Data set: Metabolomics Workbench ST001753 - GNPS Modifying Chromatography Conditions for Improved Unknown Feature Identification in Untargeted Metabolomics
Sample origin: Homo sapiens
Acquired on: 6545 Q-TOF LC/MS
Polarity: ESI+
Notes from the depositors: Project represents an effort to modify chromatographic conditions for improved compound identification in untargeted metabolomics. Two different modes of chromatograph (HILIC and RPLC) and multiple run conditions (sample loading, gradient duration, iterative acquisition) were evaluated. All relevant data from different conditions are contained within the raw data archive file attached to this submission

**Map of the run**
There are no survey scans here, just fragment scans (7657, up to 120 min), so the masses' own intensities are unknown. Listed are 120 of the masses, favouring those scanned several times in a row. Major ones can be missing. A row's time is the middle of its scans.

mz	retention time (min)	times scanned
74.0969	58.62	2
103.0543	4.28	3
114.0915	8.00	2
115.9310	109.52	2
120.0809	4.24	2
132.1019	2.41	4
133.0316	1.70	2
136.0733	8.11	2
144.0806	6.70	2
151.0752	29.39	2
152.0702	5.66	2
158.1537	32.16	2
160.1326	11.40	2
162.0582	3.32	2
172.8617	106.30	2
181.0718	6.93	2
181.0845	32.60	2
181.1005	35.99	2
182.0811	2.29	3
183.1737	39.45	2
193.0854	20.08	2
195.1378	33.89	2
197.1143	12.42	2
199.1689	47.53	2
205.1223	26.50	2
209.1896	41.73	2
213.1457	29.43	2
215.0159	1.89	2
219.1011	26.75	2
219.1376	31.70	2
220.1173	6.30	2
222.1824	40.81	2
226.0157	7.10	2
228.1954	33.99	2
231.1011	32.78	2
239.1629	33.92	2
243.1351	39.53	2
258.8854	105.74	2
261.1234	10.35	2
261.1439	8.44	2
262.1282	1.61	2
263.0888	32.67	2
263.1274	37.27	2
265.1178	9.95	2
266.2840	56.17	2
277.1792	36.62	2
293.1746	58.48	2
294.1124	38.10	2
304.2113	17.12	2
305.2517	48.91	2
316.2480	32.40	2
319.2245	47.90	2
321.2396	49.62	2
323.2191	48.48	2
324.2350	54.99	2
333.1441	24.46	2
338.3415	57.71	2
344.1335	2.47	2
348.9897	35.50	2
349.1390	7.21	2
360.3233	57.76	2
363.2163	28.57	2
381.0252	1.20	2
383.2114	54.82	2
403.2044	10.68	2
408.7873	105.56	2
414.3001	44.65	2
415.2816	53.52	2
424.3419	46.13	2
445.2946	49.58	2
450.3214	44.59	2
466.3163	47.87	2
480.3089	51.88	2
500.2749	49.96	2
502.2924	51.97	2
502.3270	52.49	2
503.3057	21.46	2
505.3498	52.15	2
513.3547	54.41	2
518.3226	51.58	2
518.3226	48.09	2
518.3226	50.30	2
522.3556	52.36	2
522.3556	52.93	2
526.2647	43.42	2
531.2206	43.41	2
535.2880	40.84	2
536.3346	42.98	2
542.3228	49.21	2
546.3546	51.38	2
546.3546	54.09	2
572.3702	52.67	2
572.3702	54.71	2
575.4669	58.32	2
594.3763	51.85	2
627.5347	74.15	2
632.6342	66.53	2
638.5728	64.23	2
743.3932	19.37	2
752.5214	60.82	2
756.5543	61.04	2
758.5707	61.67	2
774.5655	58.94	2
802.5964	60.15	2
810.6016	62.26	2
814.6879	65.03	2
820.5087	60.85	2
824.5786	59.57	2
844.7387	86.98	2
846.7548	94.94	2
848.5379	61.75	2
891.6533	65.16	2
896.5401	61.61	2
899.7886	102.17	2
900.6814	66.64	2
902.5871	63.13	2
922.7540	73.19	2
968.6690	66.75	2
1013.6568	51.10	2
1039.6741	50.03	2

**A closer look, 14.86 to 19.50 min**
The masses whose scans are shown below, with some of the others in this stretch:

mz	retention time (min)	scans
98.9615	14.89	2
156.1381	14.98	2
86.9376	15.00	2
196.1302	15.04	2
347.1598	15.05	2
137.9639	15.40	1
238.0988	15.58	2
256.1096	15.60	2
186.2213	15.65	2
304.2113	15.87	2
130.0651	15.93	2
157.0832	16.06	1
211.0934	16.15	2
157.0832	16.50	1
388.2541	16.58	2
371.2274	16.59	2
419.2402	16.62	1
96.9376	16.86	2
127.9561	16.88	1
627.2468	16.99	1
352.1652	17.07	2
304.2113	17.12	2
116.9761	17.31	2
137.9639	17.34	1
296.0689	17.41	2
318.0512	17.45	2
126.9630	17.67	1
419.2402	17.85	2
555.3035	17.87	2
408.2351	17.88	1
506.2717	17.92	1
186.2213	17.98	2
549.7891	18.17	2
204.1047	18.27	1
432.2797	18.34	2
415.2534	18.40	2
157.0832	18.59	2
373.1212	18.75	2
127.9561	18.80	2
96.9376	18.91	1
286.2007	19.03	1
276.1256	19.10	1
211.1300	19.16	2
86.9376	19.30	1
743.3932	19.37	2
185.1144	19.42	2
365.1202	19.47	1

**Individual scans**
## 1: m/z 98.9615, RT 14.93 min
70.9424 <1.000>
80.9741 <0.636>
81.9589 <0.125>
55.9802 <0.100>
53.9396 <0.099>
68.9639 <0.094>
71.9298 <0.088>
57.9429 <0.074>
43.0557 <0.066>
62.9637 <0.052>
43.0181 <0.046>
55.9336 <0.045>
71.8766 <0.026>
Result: Likely inorganic or metal-containing ion. (p = 0.80)

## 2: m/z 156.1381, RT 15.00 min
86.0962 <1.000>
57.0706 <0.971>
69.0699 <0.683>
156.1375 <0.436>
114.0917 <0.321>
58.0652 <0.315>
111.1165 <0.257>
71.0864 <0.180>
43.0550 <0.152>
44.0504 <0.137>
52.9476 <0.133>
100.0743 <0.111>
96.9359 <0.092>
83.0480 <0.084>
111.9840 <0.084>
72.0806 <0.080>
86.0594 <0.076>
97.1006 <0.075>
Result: Likely formula C9H17NO ([M+H]+, ion C9H18NO+). (p = 0.95).
Annotated peaks:
156.1375 = C9H18NO+ (precursor)
114.0917 = C6H12NO+ (C3H6 lost)
111.1165 = C8H15+ (CH3NO lost)
97.1006 = C7H13+ (C2H5NO lost)
86.0962 = C5H12N+ (C4H6O lost)
86.0594 = C4H8NO+ (C5H10 lost)
83.0480 = C5H7O+ (C4H11N lost)
72.0806 = C4H10N+ (C5H8O lost)
69.0699 = C5H9+ (C4H9NO lost)
58.0652 = C3H8N+ (C6H10O lost)
57.0706 = C4H9+ (C5H9NO lost)
44.0504 = C2H6N+
43.0550 = C3H7+

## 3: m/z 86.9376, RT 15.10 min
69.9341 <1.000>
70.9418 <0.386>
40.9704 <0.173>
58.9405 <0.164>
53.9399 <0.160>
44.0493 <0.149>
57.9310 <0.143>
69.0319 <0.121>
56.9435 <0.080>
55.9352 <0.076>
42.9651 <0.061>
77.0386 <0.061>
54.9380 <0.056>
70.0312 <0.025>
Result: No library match. Formula: undetermined.

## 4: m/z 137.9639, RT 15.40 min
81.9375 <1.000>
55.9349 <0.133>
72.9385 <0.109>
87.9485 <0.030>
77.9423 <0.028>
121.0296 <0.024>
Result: Likely inorganic or metal-containing ion. (p = 0.80)

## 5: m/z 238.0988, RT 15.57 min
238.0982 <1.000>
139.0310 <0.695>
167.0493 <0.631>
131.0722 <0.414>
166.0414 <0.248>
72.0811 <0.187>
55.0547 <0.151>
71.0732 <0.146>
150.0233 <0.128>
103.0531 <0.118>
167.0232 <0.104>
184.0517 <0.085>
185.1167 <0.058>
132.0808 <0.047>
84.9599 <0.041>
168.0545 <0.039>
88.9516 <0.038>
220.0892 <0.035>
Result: Composition C13H17ClNO+; not identified further. (p = 1.00).
Annotated peaks:
238.0982 = C13H17ClNO+ (precursor)
220.0892 = C13H15ClN+ (H2O lost)
184.0517 = C9H11ClNO+ (C4H6 lost)
167.0493 = C9H10ClN+•
166.0414 = C9H9ClN+ (C4H8O lost)
150.0233 = C9H7Cl+•
139.0310 = C8H8Cl+ (C5H9NO lost)
132.0808 = C9H10N+
131.0722 = C9H9N+•
103.0531 = C8H7+
72.0811 = C4H10N+
55.0547 = C4H7+

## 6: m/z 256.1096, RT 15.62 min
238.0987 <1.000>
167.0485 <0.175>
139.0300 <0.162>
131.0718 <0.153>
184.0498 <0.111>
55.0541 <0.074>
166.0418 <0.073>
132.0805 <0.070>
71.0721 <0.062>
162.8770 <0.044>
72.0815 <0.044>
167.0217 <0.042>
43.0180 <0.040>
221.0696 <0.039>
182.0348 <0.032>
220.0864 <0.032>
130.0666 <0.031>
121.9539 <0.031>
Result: Putatively Radafaxine (C13H18ClNO2, [M+H]+): CC1NC(C)(C)COC1(O)c1cccc(Cl)c1 Could also be hydroxybupropion (CC(NC(C)(C)CO)C(=O)c1cccc(Cl)c1).
Annotated peaks:
238.0987 = C13H17ClNO+ (H2O lost)
167.0485 = C9H10ClN+•
166.0418 = C9H9ClN+ (C4H10O2 lost)
139.0300 = C8H8Cl+
132.0805 = C9H10N+
131.0718 = C9H9N+•
72.0815 = C4H10N+
55.0541 = C4H7+

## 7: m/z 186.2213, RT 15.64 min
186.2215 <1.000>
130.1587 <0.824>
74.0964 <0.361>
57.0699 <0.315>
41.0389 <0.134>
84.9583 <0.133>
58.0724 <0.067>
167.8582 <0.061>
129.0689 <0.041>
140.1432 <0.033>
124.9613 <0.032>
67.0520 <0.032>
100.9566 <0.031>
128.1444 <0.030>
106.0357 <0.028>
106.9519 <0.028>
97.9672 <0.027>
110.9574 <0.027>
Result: Tentative composition C12H28N+. The call may need more than this one scan. (p = 0.84).
Annotated peaks:
186.2215 = C12H28N+ (precursor)
130.1587 = C8H20N+ (C4H8 lost)
74.0964 = C4H12N+
57.0699 = C4H9+
41.0389 = C3H5+

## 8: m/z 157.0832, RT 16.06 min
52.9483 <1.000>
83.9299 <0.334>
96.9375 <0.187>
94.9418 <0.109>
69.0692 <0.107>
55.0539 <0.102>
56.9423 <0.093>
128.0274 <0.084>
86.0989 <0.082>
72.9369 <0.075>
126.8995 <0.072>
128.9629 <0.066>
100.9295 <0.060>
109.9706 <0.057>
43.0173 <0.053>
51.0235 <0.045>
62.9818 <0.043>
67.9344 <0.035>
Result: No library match. Formula: undetermined. Small ions: 69.0692 C5H9+.

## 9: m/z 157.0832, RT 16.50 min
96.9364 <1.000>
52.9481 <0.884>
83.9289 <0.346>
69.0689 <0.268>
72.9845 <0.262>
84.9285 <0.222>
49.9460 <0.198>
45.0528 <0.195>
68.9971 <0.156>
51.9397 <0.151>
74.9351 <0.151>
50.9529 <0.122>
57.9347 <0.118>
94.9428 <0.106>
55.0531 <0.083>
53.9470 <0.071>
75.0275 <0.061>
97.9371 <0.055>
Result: Likely inorganic or metal-containing ion. (p = 0.80)

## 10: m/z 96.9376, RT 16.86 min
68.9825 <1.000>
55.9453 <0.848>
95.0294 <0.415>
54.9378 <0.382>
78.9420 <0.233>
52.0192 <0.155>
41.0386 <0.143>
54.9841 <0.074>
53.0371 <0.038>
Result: Likely inorganic or metal-containing ion. (p = 0.80)

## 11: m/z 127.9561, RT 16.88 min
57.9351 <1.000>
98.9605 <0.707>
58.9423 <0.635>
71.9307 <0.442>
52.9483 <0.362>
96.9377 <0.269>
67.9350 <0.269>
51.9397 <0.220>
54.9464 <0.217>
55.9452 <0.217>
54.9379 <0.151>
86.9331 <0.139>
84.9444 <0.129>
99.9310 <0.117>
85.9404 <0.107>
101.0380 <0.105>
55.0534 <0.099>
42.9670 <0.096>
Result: Likely inorganic or metal-containing ion. (p = 0.80)

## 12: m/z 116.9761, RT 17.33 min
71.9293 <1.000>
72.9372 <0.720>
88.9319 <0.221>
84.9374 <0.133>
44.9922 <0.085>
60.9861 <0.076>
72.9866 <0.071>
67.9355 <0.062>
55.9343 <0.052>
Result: Likely inorganic or metal-containing ion. (p = 0.80)

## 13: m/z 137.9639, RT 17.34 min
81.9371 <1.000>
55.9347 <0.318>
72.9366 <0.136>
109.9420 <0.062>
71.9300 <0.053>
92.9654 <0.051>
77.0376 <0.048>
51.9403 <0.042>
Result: Likely inorganic or metal-containing ion. (p = 0.80)

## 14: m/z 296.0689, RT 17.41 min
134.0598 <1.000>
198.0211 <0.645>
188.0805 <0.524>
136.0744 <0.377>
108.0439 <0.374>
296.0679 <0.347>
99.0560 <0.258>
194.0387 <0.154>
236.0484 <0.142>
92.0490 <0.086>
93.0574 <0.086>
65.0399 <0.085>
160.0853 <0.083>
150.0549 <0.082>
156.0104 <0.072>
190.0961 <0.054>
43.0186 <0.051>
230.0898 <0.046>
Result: Putatively Acetyl-sulfamethoxazole (C12H13N3O4S, [M+H]+): CC(=O)Nc1ccc(S(=O)(=O)Nc2cc(C)on2)cc1.
Annotated peaks:
296.0679 = C12H14N3O4S+ (precursor)
236.0484 = C10H10N3O2S+ (C2H4O2 lost)
198.0211 = C8H8NO3S+ (C4H6N2O lost)
194.0387 = C8H8N3OS+
190.0961 = C10H12N3O+
188.0805 = C10H10N3O+
156.0104 = C6H6NO2S+
150.0549 = C8H8NO2+
134.0598 = C8H8NO+
108.0439 = C6H6NO+
99.0560 = C4H7N2O+
92.0490 = C6H6N+

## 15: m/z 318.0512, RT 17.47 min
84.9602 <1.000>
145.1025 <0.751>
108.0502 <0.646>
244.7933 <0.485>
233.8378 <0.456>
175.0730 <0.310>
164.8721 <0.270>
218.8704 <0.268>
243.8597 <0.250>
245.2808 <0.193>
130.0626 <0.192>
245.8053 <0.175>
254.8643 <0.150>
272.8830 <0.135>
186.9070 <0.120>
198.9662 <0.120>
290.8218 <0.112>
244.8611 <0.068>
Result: Comes out with scan 14, and the two masses fit one molecule, C12H13N3O4S, as [M+H]+ there and [M+Na]+ here. That would make the ion C12H13N3NaO4S+.

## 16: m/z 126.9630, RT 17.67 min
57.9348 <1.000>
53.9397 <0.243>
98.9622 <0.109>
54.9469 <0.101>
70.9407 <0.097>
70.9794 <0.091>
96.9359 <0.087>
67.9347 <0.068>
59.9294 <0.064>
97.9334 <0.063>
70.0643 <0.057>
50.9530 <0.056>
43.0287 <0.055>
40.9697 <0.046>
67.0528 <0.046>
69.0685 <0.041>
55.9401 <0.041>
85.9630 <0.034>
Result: Likely inorganic or metal-containing ion. (p = 0.80)

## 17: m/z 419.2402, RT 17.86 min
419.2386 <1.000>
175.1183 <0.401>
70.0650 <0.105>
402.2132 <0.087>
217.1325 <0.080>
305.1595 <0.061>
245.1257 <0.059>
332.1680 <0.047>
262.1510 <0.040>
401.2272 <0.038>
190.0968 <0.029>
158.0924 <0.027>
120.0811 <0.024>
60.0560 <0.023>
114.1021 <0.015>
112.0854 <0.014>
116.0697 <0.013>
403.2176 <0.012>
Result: Likely formula C20H30N6O4 ([M+H]+, ion C20H31N6O4+). (p = 0.99). Class: Polypeptides.
Ranked candidates for C20H30N6O4 [M+H]+:
0.51 prolylphenylalanylarginine, NC(N)=NCCCC(NC(=O)C(Cc1ccccc1)NC(=O)C1CCCN1)C(=O)O
0.49 not listed
Annotated peaks:
419.2386 = C20H31N6O4+ (precursor)
402.2132 = C20H28N5O4+ (NH3 lost)
401.2272 = C20H29N6O3+ (H2O lost)
305.1595 = C15H21N4O3+
262.1510 = C9H20N5O4+
245.1257 = C12H15N5O+•
217.1325 = C13H17N2O+
190.0968 = C10H12N3O+
175.1183 = C6H15N4O2+
158.0924 = C6H12N3O2+
120.0811 = C8H10N+
70.0650 = C4H8N+

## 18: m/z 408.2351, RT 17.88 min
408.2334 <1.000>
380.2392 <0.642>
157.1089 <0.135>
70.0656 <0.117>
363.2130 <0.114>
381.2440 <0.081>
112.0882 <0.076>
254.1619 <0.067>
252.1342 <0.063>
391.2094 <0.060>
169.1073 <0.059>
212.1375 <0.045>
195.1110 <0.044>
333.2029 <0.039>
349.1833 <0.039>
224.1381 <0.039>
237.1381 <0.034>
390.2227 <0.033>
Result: Likely formula C18H29N7O4 ([M+H]+, ion C18H30N7O4+). (p = 0.95). Class: Carboxylic acids and derivatives.
Ranked candidates for C18H29N7O4 [M+H]+:
0.14 N=C(N)NCCCC1NC(=O)C2CCCN2C(=O)C2CCCN2C(=O)CNC1=O (in silico)
0.05 N=C(N)NCCCC1NC(=O)CNC(=O)C2CCCN2C(=O)C2CCCN2C1=O (in silico)
0.81 not listed
Annotated peaks:
408.2334 = C18H30N7O4+ (precursor)
391.2094 = C18H27N6O4+ (NH3 lost)
390.2227 = C18H28N7O3+ (H2O lost)
380.2392 = C17H30N7O3+ (CO lost)
363.2130 = C17H27N6O3+ (CH3NO lost)
333.2029 = C16H25N6O2+ (C2H5NO2 lost)
252.1342 = C12H18N3O3+
224.1381 = C11H18N3O2+
169.1073 = C7H13N4O+
157.1089 = C6H13N4O+
70.0656 = C4H8N+

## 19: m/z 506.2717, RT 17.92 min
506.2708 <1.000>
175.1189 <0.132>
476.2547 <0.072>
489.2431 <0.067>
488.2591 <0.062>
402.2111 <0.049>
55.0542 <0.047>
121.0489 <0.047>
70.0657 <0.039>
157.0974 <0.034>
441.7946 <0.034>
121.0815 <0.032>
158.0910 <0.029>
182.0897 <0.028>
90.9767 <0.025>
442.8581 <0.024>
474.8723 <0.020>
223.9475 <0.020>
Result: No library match. Formula: undetermined. Neutral losses: NH3 to 489.2431, H2O to 488.2591. Small ions: 70.0657 C4H8N+, 55.0542 C4H7+. Commonly read as 70.0657 (proline immonium), though other structures fit.

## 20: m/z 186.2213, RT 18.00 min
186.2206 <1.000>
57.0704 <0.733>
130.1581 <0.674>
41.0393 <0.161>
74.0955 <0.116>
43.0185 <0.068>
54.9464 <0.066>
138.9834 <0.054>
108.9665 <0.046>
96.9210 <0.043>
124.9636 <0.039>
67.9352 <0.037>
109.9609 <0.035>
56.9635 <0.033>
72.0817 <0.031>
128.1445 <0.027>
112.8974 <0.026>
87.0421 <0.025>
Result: Tentative composition C12H28N+. The call may need more than this one scan. (p = 0.84).
Annotated peaks:
186.2206 = C12H28N+ (precursor)
130.1581 = C8H20N+ (C4H8 lost)
74.0955 = C4H12N+
57.0704 = C4H9+
41.0393 = C3H5+

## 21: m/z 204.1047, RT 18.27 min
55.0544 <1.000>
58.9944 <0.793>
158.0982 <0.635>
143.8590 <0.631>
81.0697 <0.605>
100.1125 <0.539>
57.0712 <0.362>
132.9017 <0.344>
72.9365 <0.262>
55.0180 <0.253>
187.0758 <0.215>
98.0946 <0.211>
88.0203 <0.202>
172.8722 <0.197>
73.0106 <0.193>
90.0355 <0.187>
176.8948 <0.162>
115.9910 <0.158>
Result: Likely formula C9H17NO2S ([M+H]+, ion C9H18NO2S+).

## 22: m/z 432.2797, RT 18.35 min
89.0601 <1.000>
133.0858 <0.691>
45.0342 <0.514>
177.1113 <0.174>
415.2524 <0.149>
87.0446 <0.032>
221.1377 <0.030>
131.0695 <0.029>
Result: Likely Nonaethylene glycol, OCCOCCOCCOCCOCCOCCOCCOCCOCCO (C18H38O10, [M+NH4]+). (p = 0.86).
Ranked candidates for C18H38O10 [M+NH4]+:
0.86 Nonaethylene glycol, OCCOCCOCCOCCOCCOCCOCCOCCOCCO
0.14 not listed
Annotated peaks:
415.2524 = C18H39O10+ (NH3 lost)
177.1113 = C8H17O4+
133.0858 = C6H13O3+
89.0601 = C4H9O2+
45.0342 = C2H5O+

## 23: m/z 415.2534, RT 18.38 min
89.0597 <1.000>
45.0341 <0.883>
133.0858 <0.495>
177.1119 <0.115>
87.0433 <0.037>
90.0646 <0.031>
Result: Elutes with scan 22, and together they fit one molecule, C18H38O10, as [M+NH4]+ there and [M+H]+ here. [M+H]+ of C18H38O10; a weak lead is Nonaethylene glycol, OCCOCCOCCOCCOCCOCCOCCOCCOCCO or something close to it. (p = 0.65). Class: Organooxygen compounds.
Ranked candidates for C18H38O10 [M+H]+:
0.36 Nonaethylene glycol, OCCOCCOCCOCCOCCOCCOCCOCCOCCO
0.64 not listed
Annotated peaks:
177.1119 = C8H17O4+
133.0858 = C6H13O3+
89.0597 = C4H9O2+
45.0341 = C2H5O+

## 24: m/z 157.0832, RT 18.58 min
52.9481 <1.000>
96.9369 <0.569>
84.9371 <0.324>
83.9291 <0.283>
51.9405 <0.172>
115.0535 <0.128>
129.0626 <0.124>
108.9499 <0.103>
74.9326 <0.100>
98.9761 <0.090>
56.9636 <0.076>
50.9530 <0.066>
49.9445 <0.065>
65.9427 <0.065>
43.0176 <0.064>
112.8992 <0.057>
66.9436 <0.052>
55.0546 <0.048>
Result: Likely inorganic or metal-containing ion. (p = 0.80)

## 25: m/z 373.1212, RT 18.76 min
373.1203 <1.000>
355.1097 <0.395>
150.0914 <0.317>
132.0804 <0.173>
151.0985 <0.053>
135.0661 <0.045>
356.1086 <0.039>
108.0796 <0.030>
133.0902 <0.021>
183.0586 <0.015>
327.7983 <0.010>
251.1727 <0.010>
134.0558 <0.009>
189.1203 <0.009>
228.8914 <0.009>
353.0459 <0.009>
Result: Likely Hydroxypioglitazone, CC(O)c1ccc(CCOc2ccc(CC3SC(=O)NC3=O)cc2)nc1 (C19H20N2O4S, [M+H]+). (p = 0.83). Class: Phenol ethers.
Ranked candidates for C19H20N2O4S [M+H]+:
0.83 Hydroxypioglitazone, CC(O)c1ccc(CCOc2ccc(CC3SC(=O)NC3=O)cc2)nc1
0.06 CCc1ccc(C(O)COc2ccc(CC3SC(=O)NC3=O)cc2)nc1
0.11 not listed
Annotated peaks:
373.1203 = C19H21N2O4S+ (precursor)
355.1097 = C19H19N2O3S+ (H2O lost)
151.0985 = C9H13NO+•
150.0914 = C9H12NO+
132.0804 = C9H10N+
108.0796 = C7H10N+

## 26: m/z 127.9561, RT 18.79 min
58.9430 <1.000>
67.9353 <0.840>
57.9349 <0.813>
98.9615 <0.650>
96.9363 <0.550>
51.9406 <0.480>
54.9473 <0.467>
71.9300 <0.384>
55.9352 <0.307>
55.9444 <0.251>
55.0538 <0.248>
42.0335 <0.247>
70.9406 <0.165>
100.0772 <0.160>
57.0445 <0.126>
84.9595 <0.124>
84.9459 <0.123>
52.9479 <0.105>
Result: Likely inorganic or metal-containing ion. (p = 0.80)

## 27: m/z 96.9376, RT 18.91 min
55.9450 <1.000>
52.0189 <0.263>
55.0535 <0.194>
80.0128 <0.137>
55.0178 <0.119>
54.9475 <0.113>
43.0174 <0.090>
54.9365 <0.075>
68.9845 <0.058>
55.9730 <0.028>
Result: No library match. Formula: undetermined.

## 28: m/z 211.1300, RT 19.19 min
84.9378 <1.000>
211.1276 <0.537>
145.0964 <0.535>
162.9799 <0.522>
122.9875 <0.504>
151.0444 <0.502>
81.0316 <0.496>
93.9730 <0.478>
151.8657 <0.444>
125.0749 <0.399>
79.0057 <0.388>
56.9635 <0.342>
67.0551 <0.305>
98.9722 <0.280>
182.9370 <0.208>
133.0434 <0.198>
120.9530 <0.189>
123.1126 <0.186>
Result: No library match. Formula: undetermined. Small ions: 145.0964 C6H13N2O2+.

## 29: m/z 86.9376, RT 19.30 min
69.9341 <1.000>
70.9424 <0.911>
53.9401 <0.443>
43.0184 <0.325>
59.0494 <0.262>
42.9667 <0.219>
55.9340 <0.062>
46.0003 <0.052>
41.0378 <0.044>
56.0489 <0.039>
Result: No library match. Formula: undetermined.

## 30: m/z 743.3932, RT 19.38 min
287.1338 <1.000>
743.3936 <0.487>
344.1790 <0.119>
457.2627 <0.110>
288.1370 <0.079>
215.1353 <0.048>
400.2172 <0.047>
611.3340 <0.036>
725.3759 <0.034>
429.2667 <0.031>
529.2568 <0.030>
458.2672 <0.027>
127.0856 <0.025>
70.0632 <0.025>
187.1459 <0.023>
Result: Likely formula C32H54N8O12 ([M+H]+, ion C32H55N8O12+). (p = 0.97)

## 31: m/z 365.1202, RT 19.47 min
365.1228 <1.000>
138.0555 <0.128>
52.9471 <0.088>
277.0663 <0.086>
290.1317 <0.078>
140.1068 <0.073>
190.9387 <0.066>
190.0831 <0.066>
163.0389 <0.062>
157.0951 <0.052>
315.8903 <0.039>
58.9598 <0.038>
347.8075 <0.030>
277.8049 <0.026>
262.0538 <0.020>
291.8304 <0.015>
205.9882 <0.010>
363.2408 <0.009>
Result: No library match. Formula: undetermined. Small ions: 140.1068 C8H14NO+, 138.0555 C7H8NO2+.

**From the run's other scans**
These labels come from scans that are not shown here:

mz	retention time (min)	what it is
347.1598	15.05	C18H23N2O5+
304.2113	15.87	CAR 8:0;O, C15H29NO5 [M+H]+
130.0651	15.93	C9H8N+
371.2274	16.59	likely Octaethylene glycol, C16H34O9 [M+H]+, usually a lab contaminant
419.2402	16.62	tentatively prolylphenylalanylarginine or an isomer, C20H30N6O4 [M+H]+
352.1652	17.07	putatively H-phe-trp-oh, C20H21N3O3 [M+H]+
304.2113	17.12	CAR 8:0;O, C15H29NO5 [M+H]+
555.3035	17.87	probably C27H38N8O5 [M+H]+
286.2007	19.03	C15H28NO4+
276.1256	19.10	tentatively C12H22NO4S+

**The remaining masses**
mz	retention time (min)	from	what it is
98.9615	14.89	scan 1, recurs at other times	probably an inorganic or metal-containing ion (perhaps background, or a peak's tail)
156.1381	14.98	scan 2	probably C9H17NO [M+H]+
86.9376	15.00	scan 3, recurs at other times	unassigned (perhaps background, or a peak's tail)
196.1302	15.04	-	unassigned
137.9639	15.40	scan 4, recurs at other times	probably an inorganic or metal-containing ion (perhaps background, or a peak's tail)
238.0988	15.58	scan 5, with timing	probably [M+H-H2O]+ of the molecule that gives 256.1096 (putatively Radafaxine or an isomer)
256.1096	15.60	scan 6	putatively Radafaxine or an isomer, C13H18ClNO2 [M+H]+
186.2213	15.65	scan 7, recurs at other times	tentatively C12H28N+ (perhaps background, or a peak's tail)
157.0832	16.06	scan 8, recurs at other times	unassigned (perhaps background, or a peak's tail)
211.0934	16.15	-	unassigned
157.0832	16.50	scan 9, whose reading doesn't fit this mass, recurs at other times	unassigned (perhaps background, or a peak's tail)
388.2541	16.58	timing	probably [M+NH4]+ of the molecule that gives 371.2274 (likely Octaethylene glycol), usually a lab contaminant
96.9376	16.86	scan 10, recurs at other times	probably an inorganic or metal-containing ion (perhaps background, or a peak's tail)
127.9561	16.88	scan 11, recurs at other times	probably an inorganic or metal-containing ion (perhaps background, or a peak's tail)
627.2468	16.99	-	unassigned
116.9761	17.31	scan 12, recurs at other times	probably an inorganic or metal-containing ion (perhaps background, or a peak's tail)
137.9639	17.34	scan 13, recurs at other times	probably an inorganic or metal-containing ion (perhaps background, or a peak's tail)
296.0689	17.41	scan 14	putatively Acetyl-sulfamethoxazole, C12H13N3O4S [M+H]+
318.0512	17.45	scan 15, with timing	probably [M+Na]+ of the molecule that gives 296.0689 (putatively Acetyl-sulfamethoxazole)
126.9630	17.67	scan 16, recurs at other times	probably an inorganic or metal-containing ion (perhaps background, or a peak's tail)
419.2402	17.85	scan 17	probably C20H30N6O4 [M+H]+
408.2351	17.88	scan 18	probably C18H29N7O4 [M+H]+
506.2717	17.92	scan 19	unassigned
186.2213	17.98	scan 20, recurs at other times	tentatively C12H28N+ (perhaps background, or a peak's tail)
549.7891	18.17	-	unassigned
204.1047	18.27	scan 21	probably C9H17NO2S [M+H]+
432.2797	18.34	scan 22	likely Nonaethylene glycol, C18H38O10 [M+NH4]+, usually a lab contaminant
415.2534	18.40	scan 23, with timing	probably [M+H]+ of the molecule that gives 432.2797 (likely Nonaethylene glycol), usually a lab contaminant
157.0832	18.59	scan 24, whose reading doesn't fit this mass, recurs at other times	unassigned (perhaps background, or a peak's tail)
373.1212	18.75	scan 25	likely Hydroxypioglitazone, C19H20N2O4S [M+H]+
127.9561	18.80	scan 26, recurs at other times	probably an inorganic or metal-containing ion (perhaps background, or a peak's tail)
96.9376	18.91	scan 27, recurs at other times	unassigned (perhaps background, or a peak's tail)
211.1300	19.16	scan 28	unassigned
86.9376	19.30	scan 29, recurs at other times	unassigned (perhaps background, or a peak's tail)
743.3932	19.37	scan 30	probably C32H54N8O12 [M+H]+
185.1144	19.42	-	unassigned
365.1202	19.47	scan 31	unassigned

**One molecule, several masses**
- At 15.60 min, 2 masses probably come from one molecule, putatively Radafaxine or an isomer (C13H18ClNO2): 256.1096 [M+H]+ and 238.0988 [M+H-H2O]+.
- At 16.59 min, 2 masses probably come from one molecule, likely Octaethylene glycol (C16H34O9), usually a lab contaminant: 371.2274 [M+H]+ and 388.2541 [M+NH4]+.
- At 17.41 min, 2 masses probably come from one molecule, putatively Acetyl-sulfamethoxazole (C12H13N3O4S): 296.0689 [M+H]+ and 318.0512 [M+Na]+.
- At 18.34 min, 2 masses probably come from one molecule, likely Nonaethylene glycol (C18H38O10), usually a lab contaminant: 432.2797 [M+NH4]+ and 415.2534 [M+H]+.